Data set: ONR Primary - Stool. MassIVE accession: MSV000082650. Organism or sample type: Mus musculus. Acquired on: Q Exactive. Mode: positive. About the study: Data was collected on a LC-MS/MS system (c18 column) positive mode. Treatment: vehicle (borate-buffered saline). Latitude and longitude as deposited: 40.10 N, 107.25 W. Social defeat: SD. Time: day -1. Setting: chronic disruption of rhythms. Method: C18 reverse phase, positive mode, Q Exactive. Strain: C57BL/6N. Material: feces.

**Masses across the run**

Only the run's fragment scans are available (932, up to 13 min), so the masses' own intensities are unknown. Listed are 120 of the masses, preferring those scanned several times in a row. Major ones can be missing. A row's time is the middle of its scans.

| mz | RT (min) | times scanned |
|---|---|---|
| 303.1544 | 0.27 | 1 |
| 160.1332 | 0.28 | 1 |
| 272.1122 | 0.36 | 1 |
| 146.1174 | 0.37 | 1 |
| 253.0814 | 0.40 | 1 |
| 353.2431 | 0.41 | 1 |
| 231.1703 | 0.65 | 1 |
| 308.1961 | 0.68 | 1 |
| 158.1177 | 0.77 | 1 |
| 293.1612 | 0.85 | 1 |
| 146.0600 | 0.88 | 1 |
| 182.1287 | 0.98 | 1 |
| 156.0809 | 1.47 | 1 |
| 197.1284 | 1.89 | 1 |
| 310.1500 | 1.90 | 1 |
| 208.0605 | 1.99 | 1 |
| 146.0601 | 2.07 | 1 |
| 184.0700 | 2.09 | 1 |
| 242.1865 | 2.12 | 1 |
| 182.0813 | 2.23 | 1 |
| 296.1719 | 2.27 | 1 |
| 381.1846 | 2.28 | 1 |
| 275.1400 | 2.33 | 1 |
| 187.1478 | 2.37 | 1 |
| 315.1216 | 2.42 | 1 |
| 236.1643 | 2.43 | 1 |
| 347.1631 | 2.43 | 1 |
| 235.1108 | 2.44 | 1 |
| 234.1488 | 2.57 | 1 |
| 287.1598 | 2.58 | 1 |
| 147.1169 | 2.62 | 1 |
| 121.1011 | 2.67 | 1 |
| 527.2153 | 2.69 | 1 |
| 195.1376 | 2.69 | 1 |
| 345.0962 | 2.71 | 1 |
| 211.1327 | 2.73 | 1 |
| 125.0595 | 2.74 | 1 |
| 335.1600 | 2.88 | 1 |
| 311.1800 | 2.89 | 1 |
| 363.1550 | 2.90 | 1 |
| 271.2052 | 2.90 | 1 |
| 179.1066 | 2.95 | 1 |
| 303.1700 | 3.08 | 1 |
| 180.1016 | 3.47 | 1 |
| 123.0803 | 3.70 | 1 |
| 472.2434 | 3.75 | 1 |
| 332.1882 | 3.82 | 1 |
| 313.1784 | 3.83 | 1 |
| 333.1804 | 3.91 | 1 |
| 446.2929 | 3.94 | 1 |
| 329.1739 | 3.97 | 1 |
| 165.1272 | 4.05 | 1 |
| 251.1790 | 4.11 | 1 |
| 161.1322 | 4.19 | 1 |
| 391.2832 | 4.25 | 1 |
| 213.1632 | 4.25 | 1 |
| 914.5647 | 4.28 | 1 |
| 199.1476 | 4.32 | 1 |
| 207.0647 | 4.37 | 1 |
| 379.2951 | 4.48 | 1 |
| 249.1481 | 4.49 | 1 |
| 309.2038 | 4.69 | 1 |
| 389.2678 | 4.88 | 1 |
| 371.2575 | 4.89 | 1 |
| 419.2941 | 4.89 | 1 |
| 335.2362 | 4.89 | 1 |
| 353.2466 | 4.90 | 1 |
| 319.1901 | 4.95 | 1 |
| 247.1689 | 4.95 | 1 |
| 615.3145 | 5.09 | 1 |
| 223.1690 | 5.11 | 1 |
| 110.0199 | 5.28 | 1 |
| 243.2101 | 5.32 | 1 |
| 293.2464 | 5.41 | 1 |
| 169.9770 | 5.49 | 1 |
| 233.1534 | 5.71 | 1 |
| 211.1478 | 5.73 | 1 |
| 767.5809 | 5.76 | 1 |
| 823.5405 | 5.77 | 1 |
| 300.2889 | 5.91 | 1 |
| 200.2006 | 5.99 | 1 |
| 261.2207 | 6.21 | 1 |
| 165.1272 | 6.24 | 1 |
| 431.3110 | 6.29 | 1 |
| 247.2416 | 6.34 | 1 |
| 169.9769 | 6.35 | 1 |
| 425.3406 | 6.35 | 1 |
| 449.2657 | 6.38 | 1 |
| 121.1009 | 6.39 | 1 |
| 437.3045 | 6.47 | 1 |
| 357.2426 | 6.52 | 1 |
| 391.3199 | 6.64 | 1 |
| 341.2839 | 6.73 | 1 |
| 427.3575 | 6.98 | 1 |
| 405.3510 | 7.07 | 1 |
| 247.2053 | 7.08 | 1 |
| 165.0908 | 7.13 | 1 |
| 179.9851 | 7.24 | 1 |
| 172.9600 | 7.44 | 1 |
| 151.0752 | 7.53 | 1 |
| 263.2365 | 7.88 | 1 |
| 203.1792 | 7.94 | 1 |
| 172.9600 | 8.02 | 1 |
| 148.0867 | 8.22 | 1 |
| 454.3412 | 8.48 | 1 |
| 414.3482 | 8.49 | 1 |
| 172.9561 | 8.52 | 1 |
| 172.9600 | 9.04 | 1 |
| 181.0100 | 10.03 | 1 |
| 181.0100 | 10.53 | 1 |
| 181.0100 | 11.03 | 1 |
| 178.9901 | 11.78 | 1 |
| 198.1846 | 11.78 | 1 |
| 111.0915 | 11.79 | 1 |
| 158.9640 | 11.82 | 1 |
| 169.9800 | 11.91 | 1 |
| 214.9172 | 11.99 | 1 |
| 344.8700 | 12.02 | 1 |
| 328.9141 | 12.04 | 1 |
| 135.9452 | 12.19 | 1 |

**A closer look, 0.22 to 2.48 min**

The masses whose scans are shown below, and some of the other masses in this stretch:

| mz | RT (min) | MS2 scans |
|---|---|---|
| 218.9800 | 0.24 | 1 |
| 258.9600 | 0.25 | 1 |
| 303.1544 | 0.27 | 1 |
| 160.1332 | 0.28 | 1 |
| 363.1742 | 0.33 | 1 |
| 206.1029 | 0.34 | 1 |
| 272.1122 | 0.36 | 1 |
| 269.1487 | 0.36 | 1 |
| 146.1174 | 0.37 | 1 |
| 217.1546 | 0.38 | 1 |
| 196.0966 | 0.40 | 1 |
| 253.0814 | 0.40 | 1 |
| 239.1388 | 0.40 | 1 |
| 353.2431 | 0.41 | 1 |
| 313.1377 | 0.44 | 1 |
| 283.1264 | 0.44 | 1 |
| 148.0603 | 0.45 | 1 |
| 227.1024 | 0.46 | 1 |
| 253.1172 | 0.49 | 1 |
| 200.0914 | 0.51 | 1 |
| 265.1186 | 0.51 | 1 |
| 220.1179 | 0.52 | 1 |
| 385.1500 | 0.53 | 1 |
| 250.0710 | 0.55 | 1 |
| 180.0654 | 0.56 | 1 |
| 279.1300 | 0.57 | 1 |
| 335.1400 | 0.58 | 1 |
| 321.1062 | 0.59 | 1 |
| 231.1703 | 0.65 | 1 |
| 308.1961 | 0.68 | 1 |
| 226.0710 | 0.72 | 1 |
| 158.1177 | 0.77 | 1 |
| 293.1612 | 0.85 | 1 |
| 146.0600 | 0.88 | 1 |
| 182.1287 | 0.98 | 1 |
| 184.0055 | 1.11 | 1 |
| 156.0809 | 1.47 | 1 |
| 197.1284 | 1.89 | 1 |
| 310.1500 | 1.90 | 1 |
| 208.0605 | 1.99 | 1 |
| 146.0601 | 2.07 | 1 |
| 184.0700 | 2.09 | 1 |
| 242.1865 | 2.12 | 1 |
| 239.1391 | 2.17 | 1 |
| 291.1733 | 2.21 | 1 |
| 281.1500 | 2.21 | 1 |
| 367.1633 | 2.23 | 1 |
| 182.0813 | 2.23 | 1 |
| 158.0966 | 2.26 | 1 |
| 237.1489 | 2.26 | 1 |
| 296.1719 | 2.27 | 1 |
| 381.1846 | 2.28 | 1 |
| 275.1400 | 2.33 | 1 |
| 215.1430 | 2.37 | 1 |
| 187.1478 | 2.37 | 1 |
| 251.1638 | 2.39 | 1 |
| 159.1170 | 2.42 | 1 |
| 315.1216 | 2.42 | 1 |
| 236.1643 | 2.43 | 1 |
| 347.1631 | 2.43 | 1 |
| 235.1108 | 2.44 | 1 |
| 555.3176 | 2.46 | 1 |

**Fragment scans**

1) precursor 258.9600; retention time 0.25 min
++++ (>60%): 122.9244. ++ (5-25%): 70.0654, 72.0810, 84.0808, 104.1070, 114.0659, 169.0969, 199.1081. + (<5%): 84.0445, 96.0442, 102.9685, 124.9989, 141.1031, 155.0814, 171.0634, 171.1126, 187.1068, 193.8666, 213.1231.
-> Not annotated.

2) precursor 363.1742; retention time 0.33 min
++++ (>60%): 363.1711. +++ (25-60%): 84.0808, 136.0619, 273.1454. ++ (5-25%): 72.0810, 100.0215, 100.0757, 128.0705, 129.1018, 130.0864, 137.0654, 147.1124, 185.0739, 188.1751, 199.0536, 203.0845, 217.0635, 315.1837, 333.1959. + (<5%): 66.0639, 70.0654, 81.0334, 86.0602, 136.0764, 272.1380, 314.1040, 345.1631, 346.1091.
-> Mass differences fit H2O to 345.1631. Small ions: 147.1124 C6H15N2O2+, 136.0619 C5H6N5+, 130.0864 C6H12NO2+, 128.0705 C6H10NO2+, 100.0757 C5H10NO+, 86.0602 C4H8NO+, 84.0808 C5H10N+, 81.0334 C5H5O+, 72.0810 C4H10N+, 70.0654 C4H8N+. Possible markers: 136.0619 (protonated adenine), 84.0808 (lysine or pipecolate immonium).

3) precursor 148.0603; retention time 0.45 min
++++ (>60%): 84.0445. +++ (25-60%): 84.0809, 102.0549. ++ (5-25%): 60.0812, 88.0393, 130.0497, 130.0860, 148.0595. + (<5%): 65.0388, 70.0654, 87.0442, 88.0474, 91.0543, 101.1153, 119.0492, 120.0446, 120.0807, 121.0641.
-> [M+H]+ of C5H9NO4: glutamic acid, NC(CCC(=O)O)C(=O)O.
Candidates for C5H9NO4 [M+H]+, with the chance of each: 94% glutamic acid, NC(CCC(=O)O)C(=O)O; 6% other
Peak assignments: 60.0812 = C3H10N+ (C2O4 lost); 84.0445 = C4H6NO+ (CH2O2 + H2O lost); 88.0393 = C3H6NO2+ (C2H4O2 lost); 102.0549 = C4H8NO2+ (CH2O2 lost); 130.0497 = C5H8NO3+ (H2O lost); 148.0595 = precursor

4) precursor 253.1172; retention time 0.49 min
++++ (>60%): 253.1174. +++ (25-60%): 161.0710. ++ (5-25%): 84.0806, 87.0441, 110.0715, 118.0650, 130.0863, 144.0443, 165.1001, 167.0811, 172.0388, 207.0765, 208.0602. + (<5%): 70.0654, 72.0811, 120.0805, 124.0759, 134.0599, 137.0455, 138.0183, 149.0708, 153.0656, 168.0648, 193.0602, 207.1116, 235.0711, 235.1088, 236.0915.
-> Ion formula probably C12H17N2O4+.
Peak assignments: 70.0654 = C4H8N+; 72.0811 = C4H10N+; 84.0806 = C5H10N+; 87.0441 = C4H7O2+; 118.0650 = C8H8N+; 120.0805 = C8H10N+; 124.0759 = C7H10NO+; 130.0863 = C6H12NO2+; 134.0599 = C8H8NO+; 138.0183 = C6H4NO3+; 144.0443 = C9H6NO+; 149.0708 = C8H9N2O+; 153.0656 = C7H9N2O2+; 161.0710 = C9H9N2O+ (C3H8O3 lost); 167.0811 = C8H11N2O2+ (C4H6O2 lost); 168.0648 = C8H10NO3+ (C4H7NO lost); 172.0388 = C10H6NO2+; 193.0602 = C9H9N2O3+ (C3H8O lost); 207.0765 = C10H11N2O3+ (C2H6O lost); 208.0602 = C10H10NO4+ (C2H7N lost); 236.0915 = C12H14NO4+ (NH3 lost); 253.1174 = precursor

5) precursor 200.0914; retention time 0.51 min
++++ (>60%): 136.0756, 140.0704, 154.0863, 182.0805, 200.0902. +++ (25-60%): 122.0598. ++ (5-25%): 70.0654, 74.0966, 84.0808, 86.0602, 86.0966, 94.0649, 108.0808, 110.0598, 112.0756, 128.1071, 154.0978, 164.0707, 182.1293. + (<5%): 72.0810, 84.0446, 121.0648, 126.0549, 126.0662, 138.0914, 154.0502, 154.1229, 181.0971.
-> Composition C9H14NO4+; not identified further.
Peak assignments: 70.0654 = C4H8N+; 84.0808 = C5H10N+; 86.0602 = C4H8NO+; 86.0966 = C5H12N+; 94.0649 = C6H8N+; 108.0808 = C7H10N+ (C2H4O4 lost); 110.0598 = C6H8NO+ (C3H6O3 lost); 112.0756 = C6H10NO+ (C3H4O3 lost); 121.0648 = C8H9O+ (CH5NO3 lost); 122.0598 = C7H8NO+ (C2H6O3 lost); 128.1071 = C7H14NO+ (C2O3 lost); 136.0756 = C8H10NO+ (CH2O2 + H2O lost); 138.0914 = C8H12NO+ (CH2O3 lost); 140.0704 = C7H10NO2+ (C2H4O2 lost); 154.0502 = C7H8NO3+ (C2H6O lost); 154.0863 = C8H12NO2+ (CH2O2 lost); 164.0707 = C9H10NO2+ (2 H2O lost); 182.0805 = C9H12NO3+ (H2O lost); 200.0902 = precursor

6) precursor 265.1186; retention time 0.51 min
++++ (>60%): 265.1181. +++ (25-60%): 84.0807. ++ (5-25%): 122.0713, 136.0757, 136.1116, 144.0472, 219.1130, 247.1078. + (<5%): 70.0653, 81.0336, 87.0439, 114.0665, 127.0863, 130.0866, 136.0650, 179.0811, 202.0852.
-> Mass differences fit H2O to 247.1078, CH2O2 to 219.1130, C5H7NO3 to 136.0757. Small ions: 136.1116 C9H14N+, 136.0757 C8H10NO+, 130.0866 C6H12NO2+, 127.0863 C6H11N2O+, 122.0713 C6H8N3+, 87.0439 C4H7O2+, 84.0807 C5H10N+, 81.0336 C5H5O+, 70.0653 C4H8N+. Possible markers: 136.0757 (tyrosine immonium), 84.0807 (lysine or pipecolate immonium), 70.0653 (proline immonium).

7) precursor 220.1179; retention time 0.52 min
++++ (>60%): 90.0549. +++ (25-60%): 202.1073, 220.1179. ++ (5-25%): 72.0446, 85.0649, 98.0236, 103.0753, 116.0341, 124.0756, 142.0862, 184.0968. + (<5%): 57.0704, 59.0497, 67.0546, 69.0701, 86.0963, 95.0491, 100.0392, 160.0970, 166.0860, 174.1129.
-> pantothenic acid, C9H17NO5, [M+H]+, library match (level 2). SMILES CC(C)(CO)C(O)C(=O)NCCC(=O)O.
Peak assignments: 57.0704 = C4H9+; 59.0497 = C3H7O+; 67.0546 = C5H7+; 69.0701 = C5H9+; 72.0446 = C3H6NO+; 85.0649 = C5H9O+; 86.0963 = C5H12N+; 90.0549 = C3H8NO2+; 95.0491 = C6H7O+; 98.0236 = C4H4NO2+; 100.0392 = C4H6NO2+; 103.0753 = C5H11O2+; 116.0341 = C4H6NO3+; 124.0756 = C7H10NO+; 142.0862 = C7H12NO2+ (C2H6O3 lost); 160.0970 = C7H14NO3+ (C2H4O2 lost); 166.0860 = C9H12NO2+ (3 H2O lost); 174.1129 = C8H16NO3+ (CH2O2 lost); 184.0968 = C9H14NO3+ (2 H2O lost); 202.1073 = C9H16NO4+ (H2O lost); 220.1179 = precursor

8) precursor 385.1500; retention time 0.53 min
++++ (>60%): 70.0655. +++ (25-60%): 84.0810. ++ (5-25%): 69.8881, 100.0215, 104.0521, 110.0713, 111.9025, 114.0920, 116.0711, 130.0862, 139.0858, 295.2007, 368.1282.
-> Ranked ion formulas (unconfirmed): C19H21N4O5+ 0.27. Small ions: 130.0862 C6H12NO2+, 116.0711 C5H10NO2+, 110.0713 C5H8N3+, 84.0810 C5H10N+, 70.0655 C4H8N+. Possible markers: 84.0810 (lysine or pipecolate immonium), 70.0655 (proline immonium).

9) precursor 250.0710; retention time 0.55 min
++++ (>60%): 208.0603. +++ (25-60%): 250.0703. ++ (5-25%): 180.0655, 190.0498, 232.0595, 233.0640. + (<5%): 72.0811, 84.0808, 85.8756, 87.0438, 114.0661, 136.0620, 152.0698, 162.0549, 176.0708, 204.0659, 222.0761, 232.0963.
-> Likely formula C12H11NO5 ([M+H]+, ion C12H12NO5+).
Peak assignments: 180.0655 = C9H10NO3+ (C3H2O2 lost); 190.0498 = C10H8NO3+ (C2H4O2 lost); 204.0659 = C11H10NO3+ (CH2O2 lost); 208.0603 = C10H10NO4+ (C2H2O lost); 222.0761 = C11H12NO4+ (CO lost); 232.0595 = C12H10NO4+ (H2O lost); 250.0703 = precursor

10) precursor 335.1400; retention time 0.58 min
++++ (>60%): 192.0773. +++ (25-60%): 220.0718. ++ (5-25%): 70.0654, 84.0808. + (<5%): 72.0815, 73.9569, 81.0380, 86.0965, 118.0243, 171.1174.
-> Small ions: 84.0808 C5H10N+, 70.0654 C4H8N+. Possible markers: 84.0808 (lysine or pipecolate immonium).

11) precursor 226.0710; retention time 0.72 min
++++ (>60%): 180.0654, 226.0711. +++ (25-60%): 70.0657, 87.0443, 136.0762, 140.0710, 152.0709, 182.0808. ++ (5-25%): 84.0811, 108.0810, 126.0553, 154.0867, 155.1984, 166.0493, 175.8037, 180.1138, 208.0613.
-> Likely formula C10H11NO5 ([M+H]+, ion C10H12NO5+).
Peak assignments: 70.0657 = C4H8N+; 87.0443 = C4H7O2+; 108.0810 = C7H10N+; 126.0553 = C6H8NO2+; 136.0762 = C8H10NO+ (C2H2O4 lost); 140.0710 = C7H10NO2+ (C3H2O3 lost); 152.0709 = C8H10NO2+ (C2H2O3 lost); 154.0867 = C8H12NO2+ (C2O3 lost); 166.0493 = C8H8NO3+ (C2H4O2 lost); 180.0654 = C9H10NO3+ (CH2O2 lost); 182.0808 = C9H12NO3+ (CO2 lost); 208.0613 = C10H10NO4+ (H2O lost); 226.0711 = precursor

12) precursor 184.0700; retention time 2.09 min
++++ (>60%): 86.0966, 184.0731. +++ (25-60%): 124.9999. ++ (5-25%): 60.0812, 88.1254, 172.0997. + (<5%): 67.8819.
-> Composition C5H15NO4P+; not identified further.
Peak assignments: 60.0812 = C3H10N+; 86.0966 = C5H12N+ (H3PO4 lost); 124.9999 = C2H6O4P+ (C3H9N lost); 184.0731 = precursor

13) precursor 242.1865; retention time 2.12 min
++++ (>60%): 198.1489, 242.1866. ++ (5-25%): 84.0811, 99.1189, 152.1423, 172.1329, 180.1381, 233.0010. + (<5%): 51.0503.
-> Ranked ion formulas (unconfirmed): C12H24N3O2+ 0.09. Small ions: 172.1329 C9H18NO2+, 84.0811 C5H10N+.

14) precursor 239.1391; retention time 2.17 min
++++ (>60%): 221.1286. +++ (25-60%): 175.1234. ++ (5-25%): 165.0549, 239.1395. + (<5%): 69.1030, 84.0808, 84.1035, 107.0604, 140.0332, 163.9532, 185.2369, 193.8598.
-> Composition C12H19N2O3+; not identified further.
Candidates for C12H18N2O3 [M+H]+, with the chance of each: 12% NCCCNC(Cc1ccc(O)cc1)C(=O)O; 88% other
Peak assignments: 107.0604 = C6H7N2+; 165.0549 = C9H9O3+ (C3H10N2 lost); 175.1234 = C11H15N2+ (CH2O2 + H2O lost); 221.1286 = C12H17N2O2+ (H2O lost); 239.1395 = precursor

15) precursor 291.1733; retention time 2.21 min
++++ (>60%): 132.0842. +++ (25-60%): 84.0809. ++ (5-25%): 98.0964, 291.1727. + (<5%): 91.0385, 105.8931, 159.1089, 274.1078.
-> Likely formula C13H26N2O3S ([M+H]+, ion C13H27N2O3S+).
Peak assignments: 84.0809 = C5H10N+; 98.0964 = C6H12N+; 132.0842 = C6H14NS+; 291.1727 = precursor

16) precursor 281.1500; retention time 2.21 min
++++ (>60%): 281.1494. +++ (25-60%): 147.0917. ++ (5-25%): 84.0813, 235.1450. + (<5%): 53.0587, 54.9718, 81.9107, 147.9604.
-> Ion formula probably C14H21N2O4+. This scan alone may not settle the call.
Peak assignments: 84.0813 = C5H10N+; 147.0917 = C9H11N2+; 281.1494 = precursor

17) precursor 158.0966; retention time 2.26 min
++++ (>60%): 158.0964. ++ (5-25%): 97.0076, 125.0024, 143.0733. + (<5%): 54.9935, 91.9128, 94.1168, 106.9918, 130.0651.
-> Composition C11H12N+; not identified further.

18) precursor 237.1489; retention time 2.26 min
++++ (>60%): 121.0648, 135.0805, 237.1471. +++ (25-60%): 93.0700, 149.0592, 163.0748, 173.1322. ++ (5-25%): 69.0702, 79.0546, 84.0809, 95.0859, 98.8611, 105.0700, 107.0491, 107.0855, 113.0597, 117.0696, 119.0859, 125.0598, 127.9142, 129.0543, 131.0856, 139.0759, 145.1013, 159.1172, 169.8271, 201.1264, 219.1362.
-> Composition C14H21O3+; not identified further.
Peak assignments: 69.0702 = C5H9+; 79.0546 = C6H7+; 93.0700 = C7H9+; 95.0859 = C7H11+; 105.0700 = C8H9+; 107.0491 = C7H7O+; 107.0855 = C8H11+; 113.0597 = C6H9O2+; 117.0696 = C9H9+; 119.0859 = C9H11+; 121.0648 = C8H9O+; 125.0598 = C7H9O2+; 129.0543 = C6H9O3+; 131.0856 = C10H11+; 135.0805 = C9H11O+; 139.0759 = C8H11O2+ (C6H10O lost); 145.1013 = C11H13+ (C3H8O3 lost); 149.0592 = C9H9O2+ (C5H12O lost); 159.1172 = C12H15+ (C2H6O3 lost); 163.0748 = C10H11O2+ (C4H10O lost); 173.1322 = C13H17+ (CH2O2 + H2O lost); 201.1264 = C14H17O+ (2 H2O lost); 237.1471 = precursor

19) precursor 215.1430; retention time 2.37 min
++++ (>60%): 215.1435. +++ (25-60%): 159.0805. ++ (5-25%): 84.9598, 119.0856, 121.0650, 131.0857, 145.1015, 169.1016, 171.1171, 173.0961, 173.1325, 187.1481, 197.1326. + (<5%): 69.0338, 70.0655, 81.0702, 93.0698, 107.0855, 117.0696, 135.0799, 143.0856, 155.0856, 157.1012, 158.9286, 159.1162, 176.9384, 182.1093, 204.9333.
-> Composition C15H19O+; not identified further.
Peak assignments: 69.0338 = C4H5O+; 81.0702 = C6H9+; 93.0698 = C7H9+; 107.0855 = C8H11+; 117.0696 = C9H9+ (C6H10O lost); 119.0856 = C9H11+ (C6H8O lost); 121.0650 = C8H9O+ (C7H10 lost); 131.0857 = C10H11+ (C5H8O lost); 135.0799 = C9H11O+ (C6H8 lost); 143.0856 = C11H11+ (C4H8O lost); 145.1015 = C11H13+ (C4H6O lost); 155.0856 = C12H11+ (C3H8O lost); 157.1012 = C12H13+ (C3H6O lost); 159.0805 = C11H11O+ (C4H8 lost); 159.1162 = C12H15+ (C3H4O lost); 169.1016 = C13H13+ (C2H6O lost); 171.1171 = C13H15+ (C2H4O lost); 173.0961 = C12H13O+ (C3H6 lost); 173.1325 = C13H17+ (C2H2O lost); 187.1481 = C14H19+ (CO lost); 197.1326 = C15H17+ (H2O lost); 215.1435 = precursor

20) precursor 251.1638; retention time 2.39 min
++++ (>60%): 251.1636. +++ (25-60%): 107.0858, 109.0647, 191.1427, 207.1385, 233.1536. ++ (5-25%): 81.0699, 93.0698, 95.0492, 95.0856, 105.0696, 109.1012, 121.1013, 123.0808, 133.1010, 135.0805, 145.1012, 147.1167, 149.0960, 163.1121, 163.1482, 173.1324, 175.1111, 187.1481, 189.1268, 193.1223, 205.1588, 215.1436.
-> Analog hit: Dihydroartemisinin | CC1CCC2C(C)C(O)OC3OC4(C)CCC1C32OO4 | [M+H-2H2O]+ | delta +2.0157 | +H2. 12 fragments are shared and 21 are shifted. That gives C15H23O3+. The formula is firmer than the structure.
Peak assignments: 81.0699 = C6H9+; 93.0698 = C7H9+; 95.0492 = C6H7O+; 95.0856 = C7H11+; 105.0696 = C8H9+; 107.0858 = C8H11+; 109.0647 = C7H9O+; 109.1012 = C8H13+; 121.1013 = C9H13+; 123.0808 = C8H11O+; 133.1010 = C10H13+; 135.0805 = C9H11O+; 145.1012 = C11H13+; 147.1167 = C11H15+; 149.0960 = C10H13O+; 163.1121 = C11H15O+ (C4H8O2 lost); 163.1482 = C12H19+ (C3H4O3 lost); 173.1324 = C13H17+ (C2H6O3 lost); 175.1111 = C12H15O+ (C3H8O2 lost); 187.1481 = C14H19+ (CH2O2 + H2O lost); 189.1268 = C13H17O+ (C2H6O2 lost); 191.1427 = C13H19O+ (C2H4O2 lost); 193.1223 = C12H17O2+ (C3H6O lost); 205.1588 = C14H21O+ (CH2O2 lost); 215.1436 = C15H19O+ (2 H2O lost); 233.1536 = C15H21O2+ (H2O lost); 251.1636 = precursor

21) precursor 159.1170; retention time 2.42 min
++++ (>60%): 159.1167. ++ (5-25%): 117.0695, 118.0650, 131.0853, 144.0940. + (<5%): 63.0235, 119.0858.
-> Ion formula probably C12H15+.
Peak assignments: 63.0235 = C5H3+ (C7H12 lost); 117.0695 = C9H9+ (C3H6 lost); 119.0858 = C9H11+ (C3H4 lost); 131.0853 = C10H11+ (C2H4 lost); 144.0940 = C11H12+•; 159.1167 = precursor

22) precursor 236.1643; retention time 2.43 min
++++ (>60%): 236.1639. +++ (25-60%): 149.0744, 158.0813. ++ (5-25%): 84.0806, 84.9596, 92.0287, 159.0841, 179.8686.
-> Composition C14H22NO2+; not identified further. This scan alone may not settle the call.

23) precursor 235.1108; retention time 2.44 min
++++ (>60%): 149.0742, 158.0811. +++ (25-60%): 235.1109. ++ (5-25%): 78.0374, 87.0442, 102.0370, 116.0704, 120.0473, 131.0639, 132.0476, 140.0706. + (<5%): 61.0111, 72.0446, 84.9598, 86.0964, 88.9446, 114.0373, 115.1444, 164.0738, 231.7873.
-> Likely formula C9H18N2O3S ([M+H]+, ion C9H19N2O3S+).
Candidates for C9H18N2O3S [M+H]+, with the chance of each: 13% CC(O)CC(=O)NCCC(=O)NCCS (in silico); 87% other
Peak assignments: 61.0111 = C2H5S+; 72.0446 = C3H6NO+; 78.0374 = C2H8NS+; 87.0442 = C4H7O2+; 102.0370 = C4H8NS+; 114.0373 = C5H8NS+; 116.0704 = C5H10NO2+; 120.0473 = C4H10NOS+; 131.0639 = C5H11N2S+; 132.0476 = C5H10NOS+; 140.0706 = C7H10NO2+; 149.0742 = C5H13N2OS+ (C4H6O2 lost); 158.0811 = C7H12NO3+ (C2H7NS lost); 164.0738 = C6H14NO2S+ (C3H5NO lost); 235.1109 = precursor

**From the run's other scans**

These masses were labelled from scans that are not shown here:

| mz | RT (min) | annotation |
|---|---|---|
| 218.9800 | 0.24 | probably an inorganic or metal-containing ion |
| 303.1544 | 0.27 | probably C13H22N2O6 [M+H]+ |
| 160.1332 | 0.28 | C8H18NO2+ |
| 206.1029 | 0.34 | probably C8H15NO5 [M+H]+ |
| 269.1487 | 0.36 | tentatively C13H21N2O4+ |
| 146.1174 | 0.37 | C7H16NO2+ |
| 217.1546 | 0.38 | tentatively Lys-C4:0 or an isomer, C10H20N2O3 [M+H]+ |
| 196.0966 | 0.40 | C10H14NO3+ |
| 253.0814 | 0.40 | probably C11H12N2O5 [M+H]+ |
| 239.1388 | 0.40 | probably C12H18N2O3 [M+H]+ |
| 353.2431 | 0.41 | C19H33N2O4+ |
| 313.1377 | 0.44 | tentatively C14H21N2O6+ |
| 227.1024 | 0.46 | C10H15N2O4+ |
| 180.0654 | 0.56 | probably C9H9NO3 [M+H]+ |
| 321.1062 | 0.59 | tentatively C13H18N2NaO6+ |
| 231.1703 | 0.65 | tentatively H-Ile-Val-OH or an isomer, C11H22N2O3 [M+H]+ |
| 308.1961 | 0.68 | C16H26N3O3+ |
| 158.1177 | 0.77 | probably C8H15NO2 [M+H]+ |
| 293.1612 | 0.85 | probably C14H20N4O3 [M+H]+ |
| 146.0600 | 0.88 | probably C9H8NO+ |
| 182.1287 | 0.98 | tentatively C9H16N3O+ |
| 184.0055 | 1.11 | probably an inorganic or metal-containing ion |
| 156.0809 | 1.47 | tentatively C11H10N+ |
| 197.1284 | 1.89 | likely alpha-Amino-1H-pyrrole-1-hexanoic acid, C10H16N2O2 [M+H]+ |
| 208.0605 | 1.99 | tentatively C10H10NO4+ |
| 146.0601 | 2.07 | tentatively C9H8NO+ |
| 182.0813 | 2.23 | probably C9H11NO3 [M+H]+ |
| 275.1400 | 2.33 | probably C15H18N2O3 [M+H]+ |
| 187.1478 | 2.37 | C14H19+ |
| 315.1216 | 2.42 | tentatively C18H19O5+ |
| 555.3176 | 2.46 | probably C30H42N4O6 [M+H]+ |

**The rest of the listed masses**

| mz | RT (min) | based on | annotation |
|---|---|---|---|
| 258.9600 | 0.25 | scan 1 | no label |
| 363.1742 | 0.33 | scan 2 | no label |
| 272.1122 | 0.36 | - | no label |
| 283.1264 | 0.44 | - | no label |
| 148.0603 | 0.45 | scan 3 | glutamic acid, C5H9NO4 [M+H]+ |
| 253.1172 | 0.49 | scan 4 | tentatively C12H17N2O4+ |
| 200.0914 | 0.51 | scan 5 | C9H14NO4+ |
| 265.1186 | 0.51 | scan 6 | no label |
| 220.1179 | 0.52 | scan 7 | putatively pantothenic acid, C9H17NO5 [M+H]+ |
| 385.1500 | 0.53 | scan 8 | no label |
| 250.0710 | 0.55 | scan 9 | probably C12H11NO5 [M+H]+ |
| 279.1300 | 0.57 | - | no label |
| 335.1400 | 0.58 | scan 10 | no label |
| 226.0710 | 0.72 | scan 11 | probably C10H11NO5 [M+H]+ |
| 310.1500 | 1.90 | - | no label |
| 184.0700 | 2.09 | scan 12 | C5H15NO4P+ |
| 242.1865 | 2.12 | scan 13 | no label |
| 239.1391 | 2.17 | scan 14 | C12H19N2O3+ |
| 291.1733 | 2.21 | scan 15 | probably C13H26N2O3S [M+H]+ |
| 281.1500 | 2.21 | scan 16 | tentatively C14H21N2O4+ |
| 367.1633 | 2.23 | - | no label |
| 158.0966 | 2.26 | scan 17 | probably C11H12N+ |
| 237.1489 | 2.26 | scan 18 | C14H21O3+ |
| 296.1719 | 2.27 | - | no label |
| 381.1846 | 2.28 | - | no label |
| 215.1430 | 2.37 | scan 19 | C15H19O+ |
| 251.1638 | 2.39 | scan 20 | C15H23O3+ |
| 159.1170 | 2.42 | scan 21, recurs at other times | tentatively C12H15+ (perhaps background, or a peak's tail) |
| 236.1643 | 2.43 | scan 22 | probably C14H22NO2+ |
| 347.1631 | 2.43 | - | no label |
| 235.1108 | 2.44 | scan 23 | probably C9H18N2O3S [M+H]+ |